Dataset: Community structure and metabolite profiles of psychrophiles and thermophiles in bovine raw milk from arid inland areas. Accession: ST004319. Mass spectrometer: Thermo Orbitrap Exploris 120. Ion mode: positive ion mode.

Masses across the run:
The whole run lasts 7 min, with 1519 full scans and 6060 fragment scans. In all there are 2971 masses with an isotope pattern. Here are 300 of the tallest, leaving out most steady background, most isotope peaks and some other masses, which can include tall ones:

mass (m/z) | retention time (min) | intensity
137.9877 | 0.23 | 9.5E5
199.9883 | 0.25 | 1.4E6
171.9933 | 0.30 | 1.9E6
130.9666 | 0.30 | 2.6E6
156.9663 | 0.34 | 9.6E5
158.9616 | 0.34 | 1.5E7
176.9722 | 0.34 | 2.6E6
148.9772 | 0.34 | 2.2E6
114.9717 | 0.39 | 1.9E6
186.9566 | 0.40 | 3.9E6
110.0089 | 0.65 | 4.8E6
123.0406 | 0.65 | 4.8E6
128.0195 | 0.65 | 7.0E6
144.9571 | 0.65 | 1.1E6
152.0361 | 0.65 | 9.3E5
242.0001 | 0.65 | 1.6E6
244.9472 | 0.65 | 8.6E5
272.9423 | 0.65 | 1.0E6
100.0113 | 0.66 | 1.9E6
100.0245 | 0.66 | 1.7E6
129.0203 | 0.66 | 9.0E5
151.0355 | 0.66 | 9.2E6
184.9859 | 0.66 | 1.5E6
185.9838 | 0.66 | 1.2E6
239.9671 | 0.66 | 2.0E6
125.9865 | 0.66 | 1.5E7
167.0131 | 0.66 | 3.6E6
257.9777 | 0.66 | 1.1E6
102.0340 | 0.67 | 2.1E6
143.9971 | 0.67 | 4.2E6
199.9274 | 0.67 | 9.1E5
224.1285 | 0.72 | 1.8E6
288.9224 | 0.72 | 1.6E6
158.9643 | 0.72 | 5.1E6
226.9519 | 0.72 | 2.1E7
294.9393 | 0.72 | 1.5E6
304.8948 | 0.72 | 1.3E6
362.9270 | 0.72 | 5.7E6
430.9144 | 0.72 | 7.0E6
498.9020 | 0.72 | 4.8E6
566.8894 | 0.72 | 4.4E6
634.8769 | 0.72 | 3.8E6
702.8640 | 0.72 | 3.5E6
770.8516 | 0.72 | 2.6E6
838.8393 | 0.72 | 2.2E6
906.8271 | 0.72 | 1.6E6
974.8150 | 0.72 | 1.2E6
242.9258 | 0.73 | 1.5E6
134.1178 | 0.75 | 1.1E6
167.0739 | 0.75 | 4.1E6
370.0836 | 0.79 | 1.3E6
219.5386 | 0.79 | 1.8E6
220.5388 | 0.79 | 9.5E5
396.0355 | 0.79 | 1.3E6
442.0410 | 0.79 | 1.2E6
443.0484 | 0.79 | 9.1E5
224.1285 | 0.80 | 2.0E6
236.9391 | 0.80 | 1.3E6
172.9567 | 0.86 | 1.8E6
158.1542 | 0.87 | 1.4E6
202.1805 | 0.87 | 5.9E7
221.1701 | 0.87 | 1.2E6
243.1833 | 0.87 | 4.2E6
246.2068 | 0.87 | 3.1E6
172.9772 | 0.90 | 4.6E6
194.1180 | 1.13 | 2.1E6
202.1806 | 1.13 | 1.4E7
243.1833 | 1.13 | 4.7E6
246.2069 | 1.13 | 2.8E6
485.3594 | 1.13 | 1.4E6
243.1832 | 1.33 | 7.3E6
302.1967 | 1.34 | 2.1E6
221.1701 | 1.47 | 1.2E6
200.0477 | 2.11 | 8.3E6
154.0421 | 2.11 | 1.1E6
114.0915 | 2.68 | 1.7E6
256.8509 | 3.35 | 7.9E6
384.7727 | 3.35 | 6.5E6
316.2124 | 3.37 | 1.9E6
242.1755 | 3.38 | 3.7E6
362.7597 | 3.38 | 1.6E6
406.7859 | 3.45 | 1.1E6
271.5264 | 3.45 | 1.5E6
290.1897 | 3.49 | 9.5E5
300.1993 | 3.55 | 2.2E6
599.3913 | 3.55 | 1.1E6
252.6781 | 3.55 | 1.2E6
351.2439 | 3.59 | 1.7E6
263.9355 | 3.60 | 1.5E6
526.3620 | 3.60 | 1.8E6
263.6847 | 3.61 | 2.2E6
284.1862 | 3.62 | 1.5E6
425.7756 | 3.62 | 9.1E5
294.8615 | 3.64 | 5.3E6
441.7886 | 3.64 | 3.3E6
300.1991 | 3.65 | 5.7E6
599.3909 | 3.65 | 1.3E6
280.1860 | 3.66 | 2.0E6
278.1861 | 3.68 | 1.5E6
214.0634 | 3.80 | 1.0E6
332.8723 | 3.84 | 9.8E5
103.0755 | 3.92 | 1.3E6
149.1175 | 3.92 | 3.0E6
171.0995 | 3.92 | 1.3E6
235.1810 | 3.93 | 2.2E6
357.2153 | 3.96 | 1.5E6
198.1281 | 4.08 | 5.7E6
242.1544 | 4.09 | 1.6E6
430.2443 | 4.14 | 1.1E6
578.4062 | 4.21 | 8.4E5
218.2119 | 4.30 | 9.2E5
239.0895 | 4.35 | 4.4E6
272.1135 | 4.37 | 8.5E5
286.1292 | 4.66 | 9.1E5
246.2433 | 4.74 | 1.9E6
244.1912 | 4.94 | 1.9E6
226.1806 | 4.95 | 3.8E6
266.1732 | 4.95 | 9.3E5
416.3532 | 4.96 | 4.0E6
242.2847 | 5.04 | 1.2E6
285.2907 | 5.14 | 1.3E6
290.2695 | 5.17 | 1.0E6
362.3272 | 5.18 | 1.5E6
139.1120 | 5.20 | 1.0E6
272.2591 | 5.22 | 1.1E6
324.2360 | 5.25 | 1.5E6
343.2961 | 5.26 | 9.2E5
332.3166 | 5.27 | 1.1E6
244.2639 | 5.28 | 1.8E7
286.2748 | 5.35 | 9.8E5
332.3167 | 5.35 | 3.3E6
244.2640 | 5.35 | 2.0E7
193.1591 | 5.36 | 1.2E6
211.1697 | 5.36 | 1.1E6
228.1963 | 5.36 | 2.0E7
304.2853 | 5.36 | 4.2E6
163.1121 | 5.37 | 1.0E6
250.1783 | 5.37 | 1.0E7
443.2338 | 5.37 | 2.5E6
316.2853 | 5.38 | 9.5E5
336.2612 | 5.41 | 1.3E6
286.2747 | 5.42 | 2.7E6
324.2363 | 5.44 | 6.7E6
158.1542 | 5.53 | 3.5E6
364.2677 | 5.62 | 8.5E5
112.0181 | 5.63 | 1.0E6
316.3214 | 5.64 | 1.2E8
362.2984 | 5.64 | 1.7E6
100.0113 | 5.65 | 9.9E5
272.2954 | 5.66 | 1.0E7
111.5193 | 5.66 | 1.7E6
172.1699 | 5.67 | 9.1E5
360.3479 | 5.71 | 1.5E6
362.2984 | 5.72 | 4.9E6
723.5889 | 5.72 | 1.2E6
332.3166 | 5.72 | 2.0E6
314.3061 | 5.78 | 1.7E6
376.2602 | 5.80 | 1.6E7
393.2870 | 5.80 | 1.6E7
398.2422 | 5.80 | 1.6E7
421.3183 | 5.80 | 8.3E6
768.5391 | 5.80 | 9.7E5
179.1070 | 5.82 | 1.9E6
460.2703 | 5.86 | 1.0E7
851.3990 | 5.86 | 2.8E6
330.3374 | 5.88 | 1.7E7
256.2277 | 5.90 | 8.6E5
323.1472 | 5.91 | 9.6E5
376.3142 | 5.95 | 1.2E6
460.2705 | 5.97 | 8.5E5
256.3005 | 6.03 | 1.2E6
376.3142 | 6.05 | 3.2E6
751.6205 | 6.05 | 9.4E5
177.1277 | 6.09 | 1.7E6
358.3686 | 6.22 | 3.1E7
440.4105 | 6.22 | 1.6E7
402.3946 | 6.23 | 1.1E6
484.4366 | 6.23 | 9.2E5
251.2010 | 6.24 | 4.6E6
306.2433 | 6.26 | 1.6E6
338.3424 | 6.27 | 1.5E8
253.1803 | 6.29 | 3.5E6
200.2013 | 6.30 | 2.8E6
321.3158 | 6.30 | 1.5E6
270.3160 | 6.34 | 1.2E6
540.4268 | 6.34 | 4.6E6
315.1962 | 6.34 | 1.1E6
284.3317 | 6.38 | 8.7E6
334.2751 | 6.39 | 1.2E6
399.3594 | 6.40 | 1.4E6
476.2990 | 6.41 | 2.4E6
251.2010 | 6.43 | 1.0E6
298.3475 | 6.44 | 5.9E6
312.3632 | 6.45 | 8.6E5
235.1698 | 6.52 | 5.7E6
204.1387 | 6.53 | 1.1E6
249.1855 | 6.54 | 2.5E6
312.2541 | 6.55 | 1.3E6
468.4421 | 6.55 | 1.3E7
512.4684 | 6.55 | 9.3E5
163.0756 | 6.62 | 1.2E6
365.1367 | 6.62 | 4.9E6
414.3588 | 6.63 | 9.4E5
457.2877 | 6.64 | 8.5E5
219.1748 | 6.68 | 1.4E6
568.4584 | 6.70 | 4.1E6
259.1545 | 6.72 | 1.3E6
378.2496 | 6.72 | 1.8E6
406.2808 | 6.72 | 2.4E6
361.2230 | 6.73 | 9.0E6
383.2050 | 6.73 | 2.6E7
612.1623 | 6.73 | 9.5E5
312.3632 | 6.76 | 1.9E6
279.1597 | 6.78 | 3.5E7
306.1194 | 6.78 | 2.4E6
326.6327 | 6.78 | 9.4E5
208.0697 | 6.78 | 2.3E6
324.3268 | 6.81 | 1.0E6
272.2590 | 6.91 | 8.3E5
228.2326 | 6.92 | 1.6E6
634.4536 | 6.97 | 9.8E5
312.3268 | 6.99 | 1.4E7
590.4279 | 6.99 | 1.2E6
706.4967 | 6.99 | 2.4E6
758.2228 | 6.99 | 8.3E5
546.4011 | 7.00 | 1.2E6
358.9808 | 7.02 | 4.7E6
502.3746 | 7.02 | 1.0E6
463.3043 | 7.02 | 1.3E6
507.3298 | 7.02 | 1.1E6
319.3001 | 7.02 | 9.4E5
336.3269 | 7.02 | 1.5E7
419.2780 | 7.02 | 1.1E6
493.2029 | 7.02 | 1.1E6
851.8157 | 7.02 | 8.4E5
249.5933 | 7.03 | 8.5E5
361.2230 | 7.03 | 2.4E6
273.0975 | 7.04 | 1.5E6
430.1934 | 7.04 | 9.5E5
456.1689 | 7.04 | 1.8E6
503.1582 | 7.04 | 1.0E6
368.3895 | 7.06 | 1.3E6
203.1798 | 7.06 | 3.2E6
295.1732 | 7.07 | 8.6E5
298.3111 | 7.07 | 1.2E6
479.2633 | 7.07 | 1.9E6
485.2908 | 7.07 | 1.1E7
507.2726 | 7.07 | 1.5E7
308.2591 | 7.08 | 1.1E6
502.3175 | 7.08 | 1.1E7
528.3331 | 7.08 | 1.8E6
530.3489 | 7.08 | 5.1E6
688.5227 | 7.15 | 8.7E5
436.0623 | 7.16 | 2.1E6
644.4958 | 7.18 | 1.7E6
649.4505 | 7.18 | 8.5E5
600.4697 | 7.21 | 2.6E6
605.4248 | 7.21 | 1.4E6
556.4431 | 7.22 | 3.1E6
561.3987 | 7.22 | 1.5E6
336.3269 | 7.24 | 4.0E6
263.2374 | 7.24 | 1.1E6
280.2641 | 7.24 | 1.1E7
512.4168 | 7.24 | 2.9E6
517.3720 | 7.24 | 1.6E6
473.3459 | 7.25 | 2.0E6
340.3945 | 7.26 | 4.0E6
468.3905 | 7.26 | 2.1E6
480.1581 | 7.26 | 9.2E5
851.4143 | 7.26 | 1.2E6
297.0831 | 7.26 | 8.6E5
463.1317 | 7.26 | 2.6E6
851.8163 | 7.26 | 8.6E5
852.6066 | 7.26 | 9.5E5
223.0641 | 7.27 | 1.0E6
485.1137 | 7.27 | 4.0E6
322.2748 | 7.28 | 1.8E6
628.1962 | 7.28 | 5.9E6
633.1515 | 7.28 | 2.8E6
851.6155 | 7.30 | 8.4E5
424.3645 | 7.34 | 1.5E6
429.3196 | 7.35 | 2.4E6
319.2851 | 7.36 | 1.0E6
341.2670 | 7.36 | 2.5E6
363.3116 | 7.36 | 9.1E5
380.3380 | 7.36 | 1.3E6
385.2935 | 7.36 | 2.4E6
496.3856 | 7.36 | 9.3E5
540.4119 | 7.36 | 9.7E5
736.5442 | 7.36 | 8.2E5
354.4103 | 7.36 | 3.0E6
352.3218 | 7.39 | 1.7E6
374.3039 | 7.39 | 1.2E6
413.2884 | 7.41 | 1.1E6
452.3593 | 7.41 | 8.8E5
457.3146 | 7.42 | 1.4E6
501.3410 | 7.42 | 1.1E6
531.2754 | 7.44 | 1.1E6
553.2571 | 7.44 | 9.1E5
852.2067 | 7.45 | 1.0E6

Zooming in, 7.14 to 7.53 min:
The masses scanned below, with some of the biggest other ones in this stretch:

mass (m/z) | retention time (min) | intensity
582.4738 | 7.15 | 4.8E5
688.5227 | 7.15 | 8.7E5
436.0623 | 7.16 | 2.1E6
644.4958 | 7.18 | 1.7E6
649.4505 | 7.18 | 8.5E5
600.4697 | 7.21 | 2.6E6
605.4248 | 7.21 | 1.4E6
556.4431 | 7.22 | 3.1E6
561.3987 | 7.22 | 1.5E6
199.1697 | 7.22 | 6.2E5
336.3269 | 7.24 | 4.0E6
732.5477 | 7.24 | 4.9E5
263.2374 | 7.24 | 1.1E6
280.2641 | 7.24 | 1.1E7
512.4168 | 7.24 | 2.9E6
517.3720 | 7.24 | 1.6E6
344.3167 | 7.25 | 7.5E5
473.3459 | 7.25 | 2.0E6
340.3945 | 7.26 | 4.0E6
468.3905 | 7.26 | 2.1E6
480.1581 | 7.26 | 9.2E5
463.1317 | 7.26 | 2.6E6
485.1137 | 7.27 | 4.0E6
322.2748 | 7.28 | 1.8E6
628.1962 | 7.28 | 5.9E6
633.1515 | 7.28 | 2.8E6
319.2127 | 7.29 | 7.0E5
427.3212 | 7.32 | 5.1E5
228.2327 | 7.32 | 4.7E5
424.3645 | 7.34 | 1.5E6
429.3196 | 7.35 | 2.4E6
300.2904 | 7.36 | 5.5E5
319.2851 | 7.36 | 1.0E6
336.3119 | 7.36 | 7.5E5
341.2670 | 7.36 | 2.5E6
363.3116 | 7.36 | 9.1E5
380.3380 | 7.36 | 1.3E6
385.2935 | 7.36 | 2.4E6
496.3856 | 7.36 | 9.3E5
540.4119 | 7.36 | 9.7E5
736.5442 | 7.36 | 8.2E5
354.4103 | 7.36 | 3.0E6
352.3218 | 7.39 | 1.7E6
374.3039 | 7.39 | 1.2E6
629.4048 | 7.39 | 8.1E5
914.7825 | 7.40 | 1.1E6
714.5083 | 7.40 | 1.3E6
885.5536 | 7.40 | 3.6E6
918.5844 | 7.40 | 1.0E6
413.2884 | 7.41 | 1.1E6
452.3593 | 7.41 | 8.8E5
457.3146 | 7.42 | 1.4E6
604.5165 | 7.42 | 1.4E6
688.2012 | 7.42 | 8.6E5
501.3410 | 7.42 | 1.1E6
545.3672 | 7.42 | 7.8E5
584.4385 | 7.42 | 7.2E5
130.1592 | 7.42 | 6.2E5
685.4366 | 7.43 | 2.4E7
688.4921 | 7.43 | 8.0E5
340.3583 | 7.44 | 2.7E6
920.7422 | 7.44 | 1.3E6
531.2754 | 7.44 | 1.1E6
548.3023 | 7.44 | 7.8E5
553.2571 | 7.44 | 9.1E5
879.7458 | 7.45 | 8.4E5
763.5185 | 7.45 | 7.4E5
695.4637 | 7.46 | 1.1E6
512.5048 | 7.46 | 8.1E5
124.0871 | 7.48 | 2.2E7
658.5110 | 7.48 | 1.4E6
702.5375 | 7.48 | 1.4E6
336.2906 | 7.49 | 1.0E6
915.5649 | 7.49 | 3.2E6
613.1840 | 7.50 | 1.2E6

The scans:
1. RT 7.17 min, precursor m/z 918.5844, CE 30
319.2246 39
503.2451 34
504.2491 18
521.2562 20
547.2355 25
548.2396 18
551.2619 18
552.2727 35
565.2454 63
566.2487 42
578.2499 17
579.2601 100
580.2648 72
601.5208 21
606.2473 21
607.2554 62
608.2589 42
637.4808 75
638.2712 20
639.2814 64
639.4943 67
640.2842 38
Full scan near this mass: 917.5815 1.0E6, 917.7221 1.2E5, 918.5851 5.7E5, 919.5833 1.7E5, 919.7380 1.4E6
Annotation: No annotation.

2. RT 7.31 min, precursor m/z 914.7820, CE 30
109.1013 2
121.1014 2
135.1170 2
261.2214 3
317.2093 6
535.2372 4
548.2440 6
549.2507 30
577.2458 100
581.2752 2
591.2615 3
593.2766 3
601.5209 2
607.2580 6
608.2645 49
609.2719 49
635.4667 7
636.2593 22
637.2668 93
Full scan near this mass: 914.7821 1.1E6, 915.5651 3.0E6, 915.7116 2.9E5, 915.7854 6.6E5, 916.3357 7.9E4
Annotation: Tentative composition C57H104NO7+. Some main peaks are unassigned, so the spectrum may be mixed. The spectrum may be mixed.

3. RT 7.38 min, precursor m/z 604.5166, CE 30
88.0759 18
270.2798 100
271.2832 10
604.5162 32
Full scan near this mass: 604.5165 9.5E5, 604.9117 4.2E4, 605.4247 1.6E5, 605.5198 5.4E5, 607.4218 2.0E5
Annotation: Level 4: C34H70NO7+.
Peaks:
604.5162 = C34H70NO7+ precursor
270.2798 = C17H36NO+

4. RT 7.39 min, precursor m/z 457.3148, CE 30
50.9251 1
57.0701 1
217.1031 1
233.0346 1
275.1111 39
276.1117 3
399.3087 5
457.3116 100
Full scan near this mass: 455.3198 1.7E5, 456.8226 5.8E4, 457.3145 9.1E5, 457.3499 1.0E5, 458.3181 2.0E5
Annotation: Tentative formulas, best first: C23H46NaO7+, score 0.17.

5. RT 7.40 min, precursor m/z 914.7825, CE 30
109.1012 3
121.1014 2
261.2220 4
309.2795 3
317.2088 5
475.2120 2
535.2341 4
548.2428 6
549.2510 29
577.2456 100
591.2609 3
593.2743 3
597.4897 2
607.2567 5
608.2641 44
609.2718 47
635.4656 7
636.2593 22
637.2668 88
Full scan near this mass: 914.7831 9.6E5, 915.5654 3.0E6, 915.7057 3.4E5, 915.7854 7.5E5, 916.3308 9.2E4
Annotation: Tentative composition C57H104NO7+. Some main peaks are unassigned, so the spectrum may be mixed. The spectrum may be mixed.

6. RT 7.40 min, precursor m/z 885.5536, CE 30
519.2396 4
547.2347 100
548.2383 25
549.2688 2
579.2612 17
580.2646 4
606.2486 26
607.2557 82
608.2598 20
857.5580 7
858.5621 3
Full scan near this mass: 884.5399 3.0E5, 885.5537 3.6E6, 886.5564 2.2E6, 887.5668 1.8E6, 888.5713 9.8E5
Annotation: C55H73N4O6+; most likely C55H72N4O6 as [M+H]+. No structure assigned.
Peaks:
857.5580 = C54H73N4O5+
607.2557 = C35H35N4O6+
606.2486 = C35H34N4O6+•
579.2612 = C34H35N4O5+
547.2347 = C33H31N4O4+
519.2396 = C32H31N4O3+

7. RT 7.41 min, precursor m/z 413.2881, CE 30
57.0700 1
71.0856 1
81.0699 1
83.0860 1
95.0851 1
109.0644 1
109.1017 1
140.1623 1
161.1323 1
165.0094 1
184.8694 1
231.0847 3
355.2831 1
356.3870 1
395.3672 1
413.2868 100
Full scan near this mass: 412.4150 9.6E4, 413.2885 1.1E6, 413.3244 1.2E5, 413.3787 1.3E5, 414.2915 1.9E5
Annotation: C21H42NaO6+; most likely C21H42O6 as [M+Na]+. No structure assigned. A better scan would help confirm this.
Peaks:
413.2868 = C21H42NaO6+ precursor
355.2831 = C19H40NaO4+
231.0847 = C8H16NaO6+
161.1323 = C12H17+
109.1017 = C8H13+
109.0644 = C7H9O+
95.0851 = C7H11+
83.0860 = C6H11+
81.0699 = C6H9+
71.0856 = C5H11+
57.0700 = C4H9+
Candidates for C21H42O6 [M+Na]+, with the chance of each:
2-[2-[2-(2-tridecoxyethoxy)ethoxy]ethoxy]acetic acid, CCCCCCCCCCCCCOCCOCCOCCOCC(=O)O 25%
something else 75%

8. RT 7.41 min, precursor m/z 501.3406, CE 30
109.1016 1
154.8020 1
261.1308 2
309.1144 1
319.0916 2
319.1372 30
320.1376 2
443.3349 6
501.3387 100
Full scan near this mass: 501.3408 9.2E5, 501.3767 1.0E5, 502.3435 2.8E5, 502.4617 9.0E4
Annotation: Tentative composition C25H50NaO8+.
Peaks:
501.3387 = C25H50NaO8+ precursor
443.3349 = C23H48NaO6+
319.1372 = C12H24NaO8+
261.1308 = C10H22NaO6+
Candidates for C25H50O8 [M+Na]+, with the chance of each:
CCCCCCCCCCCCCOCCOCCOCCOCCOCCOCC(=O)O 48%
something else 52%

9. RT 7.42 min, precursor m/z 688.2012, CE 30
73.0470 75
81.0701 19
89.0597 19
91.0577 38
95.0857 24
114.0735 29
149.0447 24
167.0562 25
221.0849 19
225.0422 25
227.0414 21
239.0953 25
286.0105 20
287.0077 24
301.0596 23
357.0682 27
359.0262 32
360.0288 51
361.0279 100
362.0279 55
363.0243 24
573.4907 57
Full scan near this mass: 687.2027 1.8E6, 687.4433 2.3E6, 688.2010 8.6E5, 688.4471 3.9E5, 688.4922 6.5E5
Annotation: Small ions: 167.0562 C6H7N4O2+, 149.0447 C5H9O5+, 95.0857 C7H11+, 89.0597 C4H9O2+, 81.0701 C6H9+. The spectrum may be mixed.

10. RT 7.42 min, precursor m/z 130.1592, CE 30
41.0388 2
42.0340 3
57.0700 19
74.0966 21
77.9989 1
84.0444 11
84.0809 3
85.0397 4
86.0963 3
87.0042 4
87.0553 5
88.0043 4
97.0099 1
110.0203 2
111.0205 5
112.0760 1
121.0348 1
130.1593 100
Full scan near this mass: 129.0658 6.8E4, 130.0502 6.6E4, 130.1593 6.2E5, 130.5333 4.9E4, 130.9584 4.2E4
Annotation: Composition C8H20N+; not identified further.
Peaks:
130.1593 = C8H20N+ precursor
86.0963 = C5H12N+
74.0966 = C4H12N+
57.0700 = C4H9+
41.0388 = C3H5+

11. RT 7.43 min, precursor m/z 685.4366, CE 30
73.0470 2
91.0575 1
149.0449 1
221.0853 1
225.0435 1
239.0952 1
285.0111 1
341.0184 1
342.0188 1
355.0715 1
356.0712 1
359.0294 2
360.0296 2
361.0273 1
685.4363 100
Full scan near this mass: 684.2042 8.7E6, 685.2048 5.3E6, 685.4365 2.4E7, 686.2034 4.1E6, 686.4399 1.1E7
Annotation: Reads as siloxane background ion.

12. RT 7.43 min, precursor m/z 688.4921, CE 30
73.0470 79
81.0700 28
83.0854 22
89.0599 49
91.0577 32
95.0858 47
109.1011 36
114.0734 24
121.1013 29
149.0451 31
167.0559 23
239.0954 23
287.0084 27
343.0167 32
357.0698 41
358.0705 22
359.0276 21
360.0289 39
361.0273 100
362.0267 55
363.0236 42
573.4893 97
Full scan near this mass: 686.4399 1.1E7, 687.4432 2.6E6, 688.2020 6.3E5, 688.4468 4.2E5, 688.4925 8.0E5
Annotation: Tentative composition C37H71NO8P+. The spectrum may be mixed.

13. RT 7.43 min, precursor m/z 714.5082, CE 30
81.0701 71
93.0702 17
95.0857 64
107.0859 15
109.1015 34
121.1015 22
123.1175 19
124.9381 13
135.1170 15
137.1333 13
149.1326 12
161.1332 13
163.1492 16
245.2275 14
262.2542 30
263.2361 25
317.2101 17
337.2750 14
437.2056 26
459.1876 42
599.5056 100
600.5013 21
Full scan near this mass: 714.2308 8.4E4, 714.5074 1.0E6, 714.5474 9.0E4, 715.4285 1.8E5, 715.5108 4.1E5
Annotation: Composition C39H73NO8P+; not identified further.
Peaks:
600.5013 = C38H66NO4+
337.2750 = C21H37O3+
262.2542 = C18H32N+
245.2275 = C18H29+
163.1492 = C12H19+
161.1332 = C12H17+
149.1326 = C11H17+
137.1333 = C10H17+
135.1170 = C10H15+
123.1175 = C9H15+
121.1015 = C9H13+
109.1015 = C8H13+
107.0859 = C8H11+
95.0857 = C7H11+
93.0702 = C7H9+
81.0701 = C6H9+

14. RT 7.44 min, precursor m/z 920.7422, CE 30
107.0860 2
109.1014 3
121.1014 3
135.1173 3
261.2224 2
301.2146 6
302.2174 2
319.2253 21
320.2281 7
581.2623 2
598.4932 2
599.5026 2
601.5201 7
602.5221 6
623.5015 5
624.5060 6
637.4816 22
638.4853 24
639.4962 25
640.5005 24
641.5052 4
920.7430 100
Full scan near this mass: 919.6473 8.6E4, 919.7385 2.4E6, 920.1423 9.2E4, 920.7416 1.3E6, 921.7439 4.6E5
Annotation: Tentative composition C57H100NaO7+.

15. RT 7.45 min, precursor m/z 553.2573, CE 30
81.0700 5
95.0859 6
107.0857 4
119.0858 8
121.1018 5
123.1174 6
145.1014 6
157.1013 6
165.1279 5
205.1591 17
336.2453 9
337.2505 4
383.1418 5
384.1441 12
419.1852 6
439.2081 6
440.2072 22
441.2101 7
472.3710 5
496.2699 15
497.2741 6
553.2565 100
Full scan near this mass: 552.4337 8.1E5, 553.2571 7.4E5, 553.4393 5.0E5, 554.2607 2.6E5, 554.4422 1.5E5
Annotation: Small ions: 165.1279 C11H17O+, 157.1013 C12H13+, 145.1014 C11H13+, 123.1174 C9H15+, 121.1018 C9H13+, 119.0858 C9H11+, 107.0857 C8H11+, 95.0859 C7H11+, 81.0700 C6H9+.

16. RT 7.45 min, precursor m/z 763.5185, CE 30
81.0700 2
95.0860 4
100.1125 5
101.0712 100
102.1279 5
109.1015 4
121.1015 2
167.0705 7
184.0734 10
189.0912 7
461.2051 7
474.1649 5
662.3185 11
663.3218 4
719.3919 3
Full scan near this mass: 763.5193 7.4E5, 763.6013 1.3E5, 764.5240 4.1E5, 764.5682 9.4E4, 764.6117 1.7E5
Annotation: Small ions: 167.0705 C9H11O3+, 102.1279 C6H16N+, 101.0712 C4H9N2O+.

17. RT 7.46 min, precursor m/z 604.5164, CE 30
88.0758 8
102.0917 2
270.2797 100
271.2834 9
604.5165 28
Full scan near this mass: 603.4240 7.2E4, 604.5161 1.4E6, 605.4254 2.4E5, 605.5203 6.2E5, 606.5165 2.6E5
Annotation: Level 4: C34H70NO7+.
Peaks:
604.5165 = C34H70NO7+ precursor
270.2797 = C17H36NO+

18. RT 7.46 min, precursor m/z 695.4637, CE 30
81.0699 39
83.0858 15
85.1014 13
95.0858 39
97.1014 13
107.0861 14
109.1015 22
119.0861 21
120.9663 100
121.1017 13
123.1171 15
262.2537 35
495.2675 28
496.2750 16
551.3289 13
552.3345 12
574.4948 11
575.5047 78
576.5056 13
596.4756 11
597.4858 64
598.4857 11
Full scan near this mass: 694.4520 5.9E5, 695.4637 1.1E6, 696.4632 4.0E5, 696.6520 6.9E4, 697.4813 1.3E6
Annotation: Composition C37H69NaO8P+; not identified further.

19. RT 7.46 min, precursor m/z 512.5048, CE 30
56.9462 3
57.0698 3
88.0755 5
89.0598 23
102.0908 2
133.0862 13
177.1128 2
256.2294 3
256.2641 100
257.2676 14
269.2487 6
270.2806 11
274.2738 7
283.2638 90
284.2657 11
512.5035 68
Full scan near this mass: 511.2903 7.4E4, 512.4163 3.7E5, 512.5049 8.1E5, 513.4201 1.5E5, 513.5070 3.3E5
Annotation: Composition C32H66NO3+; not identified further. A better scan would help confirm this.
Peaks:
512.5035 = C32H66NO3+ precursor
283.2638 = C18H35O2+
274.2738 = C16H36NO2+
270.2806 = C17H36NO+
269.2487 = C17H33O2+
256.2641 = C16H34NO+
88.0755 = C4H10NO+

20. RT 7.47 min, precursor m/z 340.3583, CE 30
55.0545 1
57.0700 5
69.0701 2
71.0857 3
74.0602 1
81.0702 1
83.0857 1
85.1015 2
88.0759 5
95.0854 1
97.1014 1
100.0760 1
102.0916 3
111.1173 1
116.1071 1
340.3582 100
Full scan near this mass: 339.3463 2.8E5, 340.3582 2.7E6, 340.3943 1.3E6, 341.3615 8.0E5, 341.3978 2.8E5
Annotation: Tentatively Docosanamide, CCCCCCCCCCCCCCCCCCCCCC(N)=O or a related isomer (C22H45NO, [M+H]+). Likely class: Fatty Acyls.
Peaks:
340.3582 = C22H46NO+ precursor
116.1071 = C6H14NO+
111.1173 = C8H15+
102.0916 = C5H12NO+
100.0760 = C5H10NO+
97.1014 = C7H13+
95.0854 = C7H11+
88.0759 = C4H10NO+
85.1015 = C6H13+
83.0857 = C6H11+
81.0702 = C6H9+
74.0602 = C3H8NO+
71.0857 = C5H11+
69.0701 = C5H9+
57.0700 = C4H9+
55.0545 = C4H7+

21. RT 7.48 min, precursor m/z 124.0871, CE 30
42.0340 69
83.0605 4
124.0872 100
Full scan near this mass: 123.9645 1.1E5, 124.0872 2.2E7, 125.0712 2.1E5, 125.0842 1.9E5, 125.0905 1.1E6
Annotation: C6H10N3+; most likely C6H9N3 as [M+H]+. No structure assigned.
Peaks:
124.0872 = C6H10N3+ precursor
83.0605 = C4H7N2+
42.0340 = C2H4N+
Candidates for C6H9N3 [M+H]+, with the chance of each:
2,4,6-trimethyl-1,3,5-triazine, Cc1nc(C)nc(C)n1 43%
3,3'-Iminobispropanenitrile, N#CCCNCCC#N 10%
2,5-dimethylpyrimidin-4-amine, Cc1ncc(C)c(N)n1 3%
something else 44%

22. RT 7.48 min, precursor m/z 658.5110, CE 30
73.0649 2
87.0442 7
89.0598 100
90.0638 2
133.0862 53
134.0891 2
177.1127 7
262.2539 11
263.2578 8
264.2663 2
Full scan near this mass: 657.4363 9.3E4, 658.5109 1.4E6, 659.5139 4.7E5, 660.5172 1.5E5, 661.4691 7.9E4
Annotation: C33H72NO11+; most likely C33H68O11 as [M+NH4]+. No structure assigned.
Peaks:
262.2539 = C18H32N+
177.1127 = C8H17O4+
133.0862 = C6H13O3+
89.0598 = C4H9O2+
87.0442 = C4H7O2+
Candidates for C33H68O11 [M+NH4]+, with the chance of each:
C13-Alcohol-10-ethoxylate, CCCCCCCCCCCCCOCCOCCOCCOCCOCCOCCOCCOCCOCCOCCO 23%
CCCCCCCCCCCC(C)OCCOCCOCCOCCOCCOCCOCCOCCOCCOCCO 20%
CC(C)CCCCCCCCCCOCCOCCOCCOCCOCCOCCOCCOCCOCCOCCO 5%
something else 52%

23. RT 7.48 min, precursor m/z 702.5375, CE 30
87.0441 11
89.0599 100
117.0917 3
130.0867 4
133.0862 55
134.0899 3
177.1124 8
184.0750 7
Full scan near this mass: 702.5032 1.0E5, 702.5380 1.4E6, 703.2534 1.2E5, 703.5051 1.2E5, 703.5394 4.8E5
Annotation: Tentative composition C35H76NO12+.
Peaks:
177.1124 = C8H17O4+
133.0862 = C6H13O3+
89.0599 = C4H9O2+
87.0441 = C4H7O2+
Candidates for C35H72O12 [M+NH4]+, with the chance of each:
CCCCCCCCCCCCCOCCOCCOCCOCCOCCOCCOCCOCCOCCOCCOCCO 41%
something else 59%

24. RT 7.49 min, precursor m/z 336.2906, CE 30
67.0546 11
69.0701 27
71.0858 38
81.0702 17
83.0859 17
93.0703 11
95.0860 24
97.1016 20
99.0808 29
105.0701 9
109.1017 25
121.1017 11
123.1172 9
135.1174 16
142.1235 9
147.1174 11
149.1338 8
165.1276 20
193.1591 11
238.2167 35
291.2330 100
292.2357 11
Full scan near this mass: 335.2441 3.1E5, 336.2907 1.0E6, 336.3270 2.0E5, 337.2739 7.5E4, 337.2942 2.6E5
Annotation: C21H38NO2+; most likely C21H37NO2 as [M+H]+. No structure assigned.
Peaks:
291.2330 = C19H31O2+
238.2167 = C15H28NO+
193.1591 = C13H21O+
165.1276 = C11H17O+
147.1174 = C11H15+
142.1235 = C8H16NO+
135.1174 = C10H15+
123.1172 = C9H15+
121.1017 = C9H13+
109.1017 = C8H13+
105.0701 = C8H9+
99.0808 = C6H11O+
97.1016 = C7H13+
95.0860 = C7H11+
93.0703 = C7H9+
83.0859 = C6H11+
81.0702 = C6H9+
71.0858 = C5H11+
69.0701 = C5H9+
67.0546 = C5H7+

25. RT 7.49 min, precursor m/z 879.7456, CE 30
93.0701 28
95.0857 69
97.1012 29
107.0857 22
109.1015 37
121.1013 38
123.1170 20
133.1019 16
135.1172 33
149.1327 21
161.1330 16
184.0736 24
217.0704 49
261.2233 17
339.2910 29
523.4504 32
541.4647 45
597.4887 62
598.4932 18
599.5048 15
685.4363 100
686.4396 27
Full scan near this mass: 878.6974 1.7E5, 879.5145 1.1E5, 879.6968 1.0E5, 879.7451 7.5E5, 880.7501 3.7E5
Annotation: Composition C57H99O6+; not identified further. Likely class: Glycerolipids.
Peaks:
599.5048 = C39H67O4+
597.4887 = C39H65O4+
523.4504 = C36H59O2+
339.2910 = C21H39O3+
217.0704 = C9H13O6+
161.1330 = C12H17+
149.1327 = C11H17+
135.1172 = C10H15+
133.1019 = C10H13+
123.1170 = C9H15+
121.1013 = C9H13+
109.1015 = C8H13+
107.0857 = C8H11+
97.1012 = C7H13+
95.0857 = C7H11+
93.0701 = C7H9+

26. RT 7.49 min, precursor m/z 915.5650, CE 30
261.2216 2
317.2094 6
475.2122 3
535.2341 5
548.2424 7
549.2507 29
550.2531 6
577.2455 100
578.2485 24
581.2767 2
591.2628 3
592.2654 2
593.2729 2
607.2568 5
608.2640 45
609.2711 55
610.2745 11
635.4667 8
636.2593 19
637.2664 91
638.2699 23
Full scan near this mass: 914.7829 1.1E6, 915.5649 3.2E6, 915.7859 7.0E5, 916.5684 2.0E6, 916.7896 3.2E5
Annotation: Tentative composition C56H75N4O7+.
Peaks:
637.2664 = C36H37N4O7+
636.2593 = C36H36N4O7+•
609.2711 = C35H37N4O6+
607.2568 = C35H35N4O6+
577.2455 = C34H33N4O5+
549.2507 = C33H33N4O4+
535.2341 = C32H31N4O4+

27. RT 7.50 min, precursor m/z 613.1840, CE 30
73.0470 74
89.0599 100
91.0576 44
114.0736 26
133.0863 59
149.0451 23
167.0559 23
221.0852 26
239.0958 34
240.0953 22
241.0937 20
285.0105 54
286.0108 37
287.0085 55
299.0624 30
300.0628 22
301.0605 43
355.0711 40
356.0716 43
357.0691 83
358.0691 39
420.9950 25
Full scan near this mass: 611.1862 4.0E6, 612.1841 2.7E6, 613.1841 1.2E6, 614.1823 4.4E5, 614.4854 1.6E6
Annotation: Small ions: 149.0451 C5H9O5+, 133.0863 C6H13O3+, 89.0599 C4H9O2+.

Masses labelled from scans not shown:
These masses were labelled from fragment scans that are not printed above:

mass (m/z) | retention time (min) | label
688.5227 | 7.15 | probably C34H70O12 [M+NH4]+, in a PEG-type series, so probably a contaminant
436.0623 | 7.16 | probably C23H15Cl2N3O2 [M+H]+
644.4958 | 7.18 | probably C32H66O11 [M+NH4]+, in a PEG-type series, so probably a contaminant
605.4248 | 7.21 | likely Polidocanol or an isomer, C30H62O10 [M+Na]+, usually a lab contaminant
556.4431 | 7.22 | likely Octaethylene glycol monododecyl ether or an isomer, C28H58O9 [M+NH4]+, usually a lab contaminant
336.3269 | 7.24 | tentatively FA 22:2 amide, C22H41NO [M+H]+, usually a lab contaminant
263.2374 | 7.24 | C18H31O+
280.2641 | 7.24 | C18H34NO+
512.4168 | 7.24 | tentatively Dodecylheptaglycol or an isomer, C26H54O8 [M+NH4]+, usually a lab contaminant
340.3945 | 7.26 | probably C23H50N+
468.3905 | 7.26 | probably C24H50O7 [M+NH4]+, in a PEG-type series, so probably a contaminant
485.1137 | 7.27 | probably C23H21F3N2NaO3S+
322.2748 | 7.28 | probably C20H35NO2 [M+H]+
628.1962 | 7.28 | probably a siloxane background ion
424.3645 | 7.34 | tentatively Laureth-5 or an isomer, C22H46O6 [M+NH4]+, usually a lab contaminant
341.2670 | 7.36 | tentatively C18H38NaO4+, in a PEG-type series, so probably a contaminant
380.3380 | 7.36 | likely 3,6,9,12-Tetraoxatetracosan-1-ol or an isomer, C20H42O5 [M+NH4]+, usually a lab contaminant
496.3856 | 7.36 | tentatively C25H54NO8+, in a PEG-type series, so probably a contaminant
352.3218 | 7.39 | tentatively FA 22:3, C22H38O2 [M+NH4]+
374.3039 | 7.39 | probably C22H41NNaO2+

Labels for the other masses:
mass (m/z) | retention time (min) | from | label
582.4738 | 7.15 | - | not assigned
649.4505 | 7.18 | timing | probably [M+Na]+ of the molecule that gives 644.4958 (C32H66O11), in a PEG-type series, so probably a contaminant
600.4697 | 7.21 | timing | probably [M+NH4]+ of the molecule that gives 605.4248 (likely Polidocanol or an isomer), usually a lab contaminant
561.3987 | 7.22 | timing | probably [M+Na]+ of the molecule that gives 556.4431 (likely Octaethylene glycol monododecyl ether or an isomer), usually a lab contaminant
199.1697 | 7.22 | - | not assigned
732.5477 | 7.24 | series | likely a PEG-type polymer or detergent, in a series with steps of C2H4O
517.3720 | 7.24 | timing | probably [M+Na]+ of the molecule that gives 512.4168 (tentatively Dodecylheptaglycol or an isomer), usually a lab contaminant
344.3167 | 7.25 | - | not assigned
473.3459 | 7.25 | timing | probably [M+Na]+ of the molecule that gives 468.3905 (C24H50O7), in a PEG-type series, so probably a contaminant
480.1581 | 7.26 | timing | probably [M+NH4]+ of the molecule that gives 485.1137 (C23H21F3N2O3S)
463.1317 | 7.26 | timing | probably [M+H]+ of the molecule that gives 485.1137 (C23H21F3N2O3S)
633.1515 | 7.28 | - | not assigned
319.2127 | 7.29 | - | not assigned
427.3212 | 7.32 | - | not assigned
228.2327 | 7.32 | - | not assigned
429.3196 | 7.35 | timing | probably [M+Na]+ of the molecule that gives 424.3645 (tentatively Laureth-5 or an isomer), usually a lab contaminant
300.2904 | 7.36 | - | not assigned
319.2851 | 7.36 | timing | probably [M+H]+ of the molecule that gives 341.2670 (tentatively C18H38O4), in a PEG-type series, so probably a contaminant
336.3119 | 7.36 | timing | probably [M+NH4]+ of the molecule that gives 341.2670 (tentatively C18H38O4), in a PEG-type series, so probably a contaminant
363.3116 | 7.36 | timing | probably [M+H]+ of the molecule that gives 380.3380 (likely 3,6,9,12-Tetraoxatetracosan-1-ol or an isomer), usually a lab contaminant
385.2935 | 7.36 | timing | probably [M+Na]+ of the molecule that gives 380.3380 (likely 3,6,9,12-Tetraoxatetracosan-1-ol or an isomer), usually a lab contaminant
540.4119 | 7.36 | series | likely a PEG-type polymer or detergent, in a series with steps of C2H4O
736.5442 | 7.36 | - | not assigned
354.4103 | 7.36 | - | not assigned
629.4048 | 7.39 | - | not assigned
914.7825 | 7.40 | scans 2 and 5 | tentatively C57H104NO7+ (the spectrum may be mixed)
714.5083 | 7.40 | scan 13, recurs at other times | C39H73NO8P+ (perhaps background, or a peak's tail)
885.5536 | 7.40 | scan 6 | probably C55H72N4O6 [M+H]+
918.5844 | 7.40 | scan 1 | not assigned
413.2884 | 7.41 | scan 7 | probably C21H42O6 [M+Na]+, in a PEG-type series, so probably a contaminant
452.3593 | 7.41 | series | likely a PEG-type polymer or detergent, in a series with steps of C2H4O
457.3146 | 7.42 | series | likely a PEG-type polymer or detergent, in a series with steps of C2H4O
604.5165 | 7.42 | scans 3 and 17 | C34H70NO7+
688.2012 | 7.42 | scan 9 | not assigned
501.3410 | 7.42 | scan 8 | tentatively C25H50NaO8+, in a PEG-type series, so probably a contaminant
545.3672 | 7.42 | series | likely a PEG-type polymer or detergent, in a series with steps of C2H4O
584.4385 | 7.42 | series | likely a PEG-type polymer or detergent, in a series with steps of C2H4O
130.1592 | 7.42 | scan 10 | C8H20N+
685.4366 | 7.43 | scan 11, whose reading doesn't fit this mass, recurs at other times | not assigned (perhaps background, or a peak's tail)
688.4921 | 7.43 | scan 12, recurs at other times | tentatively C37H71NO8P+ (the spectrum may be mixed) (perhaps background, or a peak's tail)
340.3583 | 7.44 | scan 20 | tentatively Docosanamide or an isomer, C22H45NO [M+H]+, usually a lab contaminant
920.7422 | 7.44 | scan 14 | perhaps an isotope peak of C57H100NaO7+
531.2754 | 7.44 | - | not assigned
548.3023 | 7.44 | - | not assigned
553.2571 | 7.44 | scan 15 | not assigned
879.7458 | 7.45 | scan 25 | C57H99O6+
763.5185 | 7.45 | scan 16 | not assigned
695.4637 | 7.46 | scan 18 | probably C37H69NaO8P+
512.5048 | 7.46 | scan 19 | probably C32H66NO3+
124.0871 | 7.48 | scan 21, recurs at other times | probably C6H9N3 [M+H]+ (perhaps background, or a peak's tail)
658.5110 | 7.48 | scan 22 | probably C33H68O11 [M+NH4]+
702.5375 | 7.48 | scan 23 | tentatively C35H76NO12+
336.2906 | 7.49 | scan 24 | probably C21H37NO2 [M+H]+
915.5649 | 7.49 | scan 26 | tentatively C56H75N4O7+
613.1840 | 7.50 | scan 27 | not assigned

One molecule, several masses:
- At 7.18 min, 2 masses probably come from one molecule, C32H66O11, in a PEG-type series, so probably a contaminant: 644.4958 [M+NH4]+ and 649.4505 [M+Na]+.
- At 7.21 min, 2 masses probably come from one molecule, likely Polidocanol or an isomer (C30H62O10), usually a lab contaminant: 605.4248 [M+Na]+ and 600.4697 [M+NH4]+.
- At 7.22 min, 2 masses probably come from one molecule, likely Octaethylene glycol monododecyl ether or an isomer (C28H58O9), usually a lab contaminant: 556.4431 [M+NH4]+ and 561.3987 [M+Na]+.
- At 7.24 min, 2 masses probably come from one molecule, tentatively Dodecylheptaglycol or an isomer (C26H54O8), usually a lab contaminant: 512.4168 [M+NH4]+ and 517.3720 [M+Na]+.
- At 7.26 min, 2 masses probably come from one molecule, C24H50O7, in a PEG-type series, so probably a contaminant: 468.3905 [M+NH4]+ and 473.3459 [M+Na]+.
- At 7.27 min, 3 masses probably come from one molecule, C23H21F3N2O3S: 485.1137 [M+Na]+, 463.1317 [M+H]+ and 480.1581 [M+NH4]+.
- At 7.34 min, 2 masses probably come from one molecule, tentatively Laureth-5 or an isomer (C22H46O6), usually a lab contaminant: 424.3645 [M+NH4]+ and 429.3196 [M+Na]+.
- At 7.36 min, 3 masses probably come from one molecule, likely 3,6,9,12-Tetraoxatetracosan-1-ol or an isomer (C20H42O5), usually a lab contaminant: 380.3380 [M+NH4]+, 363.3116 [M+H]+ and 385.2935 [M+Na]+.
- At 7.36 min, 3 masses probably come from one molecule, C18H38O4, in a PEG-type series, so probably a contaminant: 341.2670 [M+Na]+, 319.2851 [M+H]+ and 336.3119 [M+NH4]+.